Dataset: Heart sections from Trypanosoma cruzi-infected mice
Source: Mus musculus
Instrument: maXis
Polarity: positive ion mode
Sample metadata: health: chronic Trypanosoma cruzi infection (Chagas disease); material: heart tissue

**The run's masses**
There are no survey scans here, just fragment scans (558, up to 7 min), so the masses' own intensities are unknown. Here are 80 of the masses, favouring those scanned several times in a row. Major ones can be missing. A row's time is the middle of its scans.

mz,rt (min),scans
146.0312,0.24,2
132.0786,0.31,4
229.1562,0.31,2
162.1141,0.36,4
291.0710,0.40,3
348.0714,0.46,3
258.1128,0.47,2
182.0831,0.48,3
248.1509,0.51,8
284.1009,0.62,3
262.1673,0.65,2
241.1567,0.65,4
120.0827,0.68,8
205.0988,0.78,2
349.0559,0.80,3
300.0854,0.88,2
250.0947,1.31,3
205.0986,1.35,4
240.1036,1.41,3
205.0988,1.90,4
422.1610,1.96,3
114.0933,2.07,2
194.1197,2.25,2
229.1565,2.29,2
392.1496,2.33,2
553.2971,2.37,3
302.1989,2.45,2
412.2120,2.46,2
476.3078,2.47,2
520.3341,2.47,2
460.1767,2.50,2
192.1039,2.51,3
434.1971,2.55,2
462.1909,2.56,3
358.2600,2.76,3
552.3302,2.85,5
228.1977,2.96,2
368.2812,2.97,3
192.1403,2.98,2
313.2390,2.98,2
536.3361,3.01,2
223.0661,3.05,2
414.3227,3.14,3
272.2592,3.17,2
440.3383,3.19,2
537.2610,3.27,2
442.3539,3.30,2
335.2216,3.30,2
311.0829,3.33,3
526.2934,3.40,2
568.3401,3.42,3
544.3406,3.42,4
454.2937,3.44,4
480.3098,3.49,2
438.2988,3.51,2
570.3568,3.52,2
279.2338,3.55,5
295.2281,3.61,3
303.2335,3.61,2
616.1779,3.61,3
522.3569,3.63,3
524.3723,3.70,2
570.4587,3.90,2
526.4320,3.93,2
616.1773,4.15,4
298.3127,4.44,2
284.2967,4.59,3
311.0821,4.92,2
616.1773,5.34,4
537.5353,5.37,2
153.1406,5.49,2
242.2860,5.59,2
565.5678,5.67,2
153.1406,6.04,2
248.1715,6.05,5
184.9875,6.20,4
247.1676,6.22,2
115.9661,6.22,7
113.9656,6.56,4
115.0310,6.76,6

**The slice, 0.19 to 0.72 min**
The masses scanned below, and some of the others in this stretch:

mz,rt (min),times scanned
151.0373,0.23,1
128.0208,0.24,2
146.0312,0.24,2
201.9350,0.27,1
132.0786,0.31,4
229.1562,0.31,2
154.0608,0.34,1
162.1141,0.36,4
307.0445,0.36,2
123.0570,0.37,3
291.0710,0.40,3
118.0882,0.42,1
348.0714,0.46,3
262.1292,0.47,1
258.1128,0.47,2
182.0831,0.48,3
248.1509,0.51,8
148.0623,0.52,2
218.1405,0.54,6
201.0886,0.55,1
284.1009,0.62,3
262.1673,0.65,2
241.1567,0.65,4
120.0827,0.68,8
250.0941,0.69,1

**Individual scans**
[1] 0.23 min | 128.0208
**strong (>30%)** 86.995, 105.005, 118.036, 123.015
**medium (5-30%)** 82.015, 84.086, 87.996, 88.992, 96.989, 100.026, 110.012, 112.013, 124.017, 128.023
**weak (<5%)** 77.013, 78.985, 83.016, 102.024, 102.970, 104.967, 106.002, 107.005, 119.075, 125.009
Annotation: Precursor loses CO to 100.026, CH2O2 to 82.015. No confident formula. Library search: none.

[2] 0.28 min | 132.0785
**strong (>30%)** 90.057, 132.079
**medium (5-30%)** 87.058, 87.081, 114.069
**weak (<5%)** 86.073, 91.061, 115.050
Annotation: Precursor loses CH3NO to 87.058. By mass alone: 90.057 C3H8NO2+. No confident formula. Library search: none.

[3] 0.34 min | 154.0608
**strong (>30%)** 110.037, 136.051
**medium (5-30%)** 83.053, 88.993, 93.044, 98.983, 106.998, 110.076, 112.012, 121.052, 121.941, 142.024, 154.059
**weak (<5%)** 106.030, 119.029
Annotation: C6H8N3O2+; most likely C6H7N3O2 as [M+H]+. No structure assigned.
Peak formulas, by exact mass:
  93.044 C5H5N2+ (loss of CH3NO2)
  136.051 C6H6N3O+ (loss of H2O)
Candidates for C6H7N3O2 [M+H]+, with the chance of each:
  0.08 3-amino-5-methylpyridazine-4-carboxylic acid, Cc1cnnc(N)c1C(=O)O
  0.05 1,3,4,8-tetrahydropyrimido[4,5-c]oxazin-7-one, O=c1ncc2c([nH]1)NOCC2
  0.87 other

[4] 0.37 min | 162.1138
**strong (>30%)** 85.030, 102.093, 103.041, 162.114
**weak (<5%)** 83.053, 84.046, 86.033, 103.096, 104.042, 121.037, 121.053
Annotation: Tentative composition C7H16NO3+. A better scan would help confirm this.
Peak formulas, by exact mass:
  102.093 C5H12NO+ (loss of C2H4O2)
  103.041 C4H7O3+ (loss of C3H9N)
  162.114 precursor

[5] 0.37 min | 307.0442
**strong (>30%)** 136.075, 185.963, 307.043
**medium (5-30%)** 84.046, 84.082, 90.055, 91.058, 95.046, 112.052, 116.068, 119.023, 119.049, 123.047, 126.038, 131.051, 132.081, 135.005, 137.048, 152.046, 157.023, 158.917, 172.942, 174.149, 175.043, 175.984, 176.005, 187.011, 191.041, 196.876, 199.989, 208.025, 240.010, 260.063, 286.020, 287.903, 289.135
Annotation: By mass alone: 90.055 C3H8NO2+, 84.082 C5H10N+, 84.046 C4H6NO+. No confident formula. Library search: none.

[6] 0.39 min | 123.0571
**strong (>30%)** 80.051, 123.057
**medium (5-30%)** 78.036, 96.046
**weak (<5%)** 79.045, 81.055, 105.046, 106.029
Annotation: Tentative composition C4H12O2P+. May be an in-source fragment.

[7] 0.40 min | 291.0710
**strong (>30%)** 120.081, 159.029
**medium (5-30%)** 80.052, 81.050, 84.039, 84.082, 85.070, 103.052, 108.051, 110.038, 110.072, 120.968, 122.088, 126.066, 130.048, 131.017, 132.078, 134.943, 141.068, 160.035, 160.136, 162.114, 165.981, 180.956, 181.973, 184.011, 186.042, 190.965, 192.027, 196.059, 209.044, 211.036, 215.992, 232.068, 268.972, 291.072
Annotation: [M+Na]+ of C10H12N4O5; best candidate, uncertain: Inosine, O=c1nc[nH]c2c1ncn2C1OC(CO)C(O)C1O. Class: Purine nucleosides. A better scan would help confirm this.
Peak formulas, by exact mass:
  84.082 C5H10N+
  110.072 C5H8N3+
  120.081 C8H10N+
  126.066 C5H8N3O+
  160.035 C4H6N3O4+
  192.027 C7H7NNaO4+ (loss of C3H5N3O)
  211.036 C8H7N2O5+ (loss of C2H5N2Na)
  232.068 C9H11N3NaO3+ (loss of CHNO2)
  291.072 precursor
Candidates for C10H12N4O5 [M+Na]+, with the chance of each:
  0.69 Inosine, O=c1nc[nH]c2c1ncn2C1OC(CO)C(O)C1O
  0.04 Allopurinol riboside, OCC1OC(n2ncc3c(O)ncnc32)C(O)C1O
  0.27 other

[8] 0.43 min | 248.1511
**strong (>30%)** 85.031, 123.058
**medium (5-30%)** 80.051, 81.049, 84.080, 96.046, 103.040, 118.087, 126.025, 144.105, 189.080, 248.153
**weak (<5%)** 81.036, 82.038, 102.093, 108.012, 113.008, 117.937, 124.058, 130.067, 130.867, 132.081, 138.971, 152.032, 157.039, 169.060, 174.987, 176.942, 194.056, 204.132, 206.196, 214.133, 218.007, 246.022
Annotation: Ion formula C11H22NO5+; adduct and structure open. A better scan would help confirm this. Some main peaks are unassigned, so the spectrum may be mixed.

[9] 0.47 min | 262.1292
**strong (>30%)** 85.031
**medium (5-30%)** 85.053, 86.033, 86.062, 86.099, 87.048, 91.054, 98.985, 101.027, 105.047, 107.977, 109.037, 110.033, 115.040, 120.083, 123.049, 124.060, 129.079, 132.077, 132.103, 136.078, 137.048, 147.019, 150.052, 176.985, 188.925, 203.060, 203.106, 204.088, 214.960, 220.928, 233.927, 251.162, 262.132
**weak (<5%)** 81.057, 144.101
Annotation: Ion formula C11H20NO6+; adduct and structure open. A better scan would help confirm this. Some main peaks are unassigned, so the spectrum may be mixed.

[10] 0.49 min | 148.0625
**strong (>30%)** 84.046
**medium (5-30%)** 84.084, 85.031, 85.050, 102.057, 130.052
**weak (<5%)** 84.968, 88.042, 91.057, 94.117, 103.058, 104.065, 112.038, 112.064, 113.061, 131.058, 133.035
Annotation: Precursor loses H2O to 130.052, CH2O2 to 102.057, CH2O2 + H2O to 84.046. No confident formula. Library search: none.

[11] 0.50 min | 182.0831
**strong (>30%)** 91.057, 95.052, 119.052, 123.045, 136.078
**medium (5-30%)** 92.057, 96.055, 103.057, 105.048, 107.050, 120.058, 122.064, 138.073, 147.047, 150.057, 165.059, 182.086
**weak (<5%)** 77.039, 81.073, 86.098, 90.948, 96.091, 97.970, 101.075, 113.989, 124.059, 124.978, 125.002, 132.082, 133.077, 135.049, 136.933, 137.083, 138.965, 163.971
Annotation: Tentative composition C9H12NO3+. A better scan would help confirm this. Some main peaks are unassigned, so the spectrum may be mixed.

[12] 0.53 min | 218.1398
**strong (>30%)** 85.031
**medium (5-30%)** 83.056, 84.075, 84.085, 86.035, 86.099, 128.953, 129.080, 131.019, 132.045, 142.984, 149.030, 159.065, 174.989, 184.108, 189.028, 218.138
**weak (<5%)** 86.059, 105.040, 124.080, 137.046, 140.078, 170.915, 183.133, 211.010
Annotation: Ion formula C10H20NO4+; adduct and structure open. Some main peaks are unassigned, so the spectrum may be mixed.

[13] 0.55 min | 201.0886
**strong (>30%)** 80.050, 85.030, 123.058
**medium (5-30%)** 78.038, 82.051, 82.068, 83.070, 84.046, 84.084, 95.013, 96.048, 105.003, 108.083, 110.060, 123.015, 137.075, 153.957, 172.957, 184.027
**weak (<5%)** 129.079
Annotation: Tentative composition C8H13N2O4+. A better scan would help confirm this. Some main peaks are unassigned, so the spectrum may be mixed.

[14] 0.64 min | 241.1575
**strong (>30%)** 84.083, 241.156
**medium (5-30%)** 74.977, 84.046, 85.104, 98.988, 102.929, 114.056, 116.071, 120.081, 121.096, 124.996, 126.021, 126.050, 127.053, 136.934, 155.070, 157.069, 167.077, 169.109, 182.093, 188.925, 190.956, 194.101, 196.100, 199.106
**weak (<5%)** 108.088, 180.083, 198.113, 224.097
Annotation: Tentative composition C12H21N2O3+. A better scan would help confirm this.

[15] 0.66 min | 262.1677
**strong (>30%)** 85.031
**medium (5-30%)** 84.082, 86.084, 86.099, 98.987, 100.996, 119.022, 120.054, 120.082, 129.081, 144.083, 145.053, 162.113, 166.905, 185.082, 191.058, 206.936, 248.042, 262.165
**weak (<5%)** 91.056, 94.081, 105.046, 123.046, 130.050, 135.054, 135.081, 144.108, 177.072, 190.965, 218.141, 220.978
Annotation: Tentative composition C12H24NO5+. A better scan would help confirm this. Some main peaks are unassigned, so the spectrum may be mixed.

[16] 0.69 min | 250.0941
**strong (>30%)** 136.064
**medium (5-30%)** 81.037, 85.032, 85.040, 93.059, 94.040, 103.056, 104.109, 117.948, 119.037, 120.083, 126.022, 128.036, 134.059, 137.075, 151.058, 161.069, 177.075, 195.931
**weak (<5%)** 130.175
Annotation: C10H12N5O3+; most likely C10H11N5O3 as [M+H]+. No structure assigned.
Peak formulas, by exact mass:
  85.040 C3H5N2O+
  94.040 C4H4N3+
  128.036 C5H6NO3+

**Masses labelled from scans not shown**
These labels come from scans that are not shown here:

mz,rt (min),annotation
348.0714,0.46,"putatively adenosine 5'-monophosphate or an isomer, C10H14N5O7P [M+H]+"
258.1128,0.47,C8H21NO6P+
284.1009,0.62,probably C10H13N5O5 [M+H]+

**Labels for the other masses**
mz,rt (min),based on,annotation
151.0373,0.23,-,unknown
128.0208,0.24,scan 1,unknown
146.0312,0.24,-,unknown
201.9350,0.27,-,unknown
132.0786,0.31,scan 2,unknown
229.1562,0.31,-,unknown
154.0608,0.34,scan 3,probably C6H7N3O2 [M+H]+
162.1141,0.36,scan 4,tentatively C7H16NO3+
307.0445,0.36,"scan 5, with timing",probably [M+K]+ of the molecule that gives 291.0710 (tentatively Inosine)
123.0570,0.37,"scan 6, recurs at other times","tentatively C4H12O2P+ (perhaps background, or a peak's tail)"
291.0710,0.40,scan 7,"tentatively Inosine, C10H12N4O5 [M+Na]+"
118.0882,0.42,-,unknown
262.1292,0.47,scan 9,probably C11H20NO6+ (the spectrum may be mixed)
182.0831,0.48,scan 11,tentatively C9H12NO3+ (the spectrum may be mixed)
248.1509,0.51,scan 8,probably C11H22NO5+ (the spectrum may be mixed)
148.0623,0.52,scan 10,unknown
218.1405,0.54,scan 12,probably C10H20NO4+ (the spectrum may be mixed)
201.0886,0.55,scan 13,tentatively C8H13N2O4+ (the spectrum may be mixed)
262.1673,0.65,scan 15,tentatively C12H24NO5+ (the spectrum may be mixed)
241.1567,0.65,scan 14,tentatively C12H21N2O3+
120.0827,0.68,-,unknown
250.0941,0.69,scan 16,probably C10H11N5O3 [M+H]+

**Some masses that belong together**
- At 0.40 min, 2 masses probably come from one molecule, tentatively Inosine (C10H12N4O5): 291.0710 [M+Na]+ and 307.0445 [M+K]+.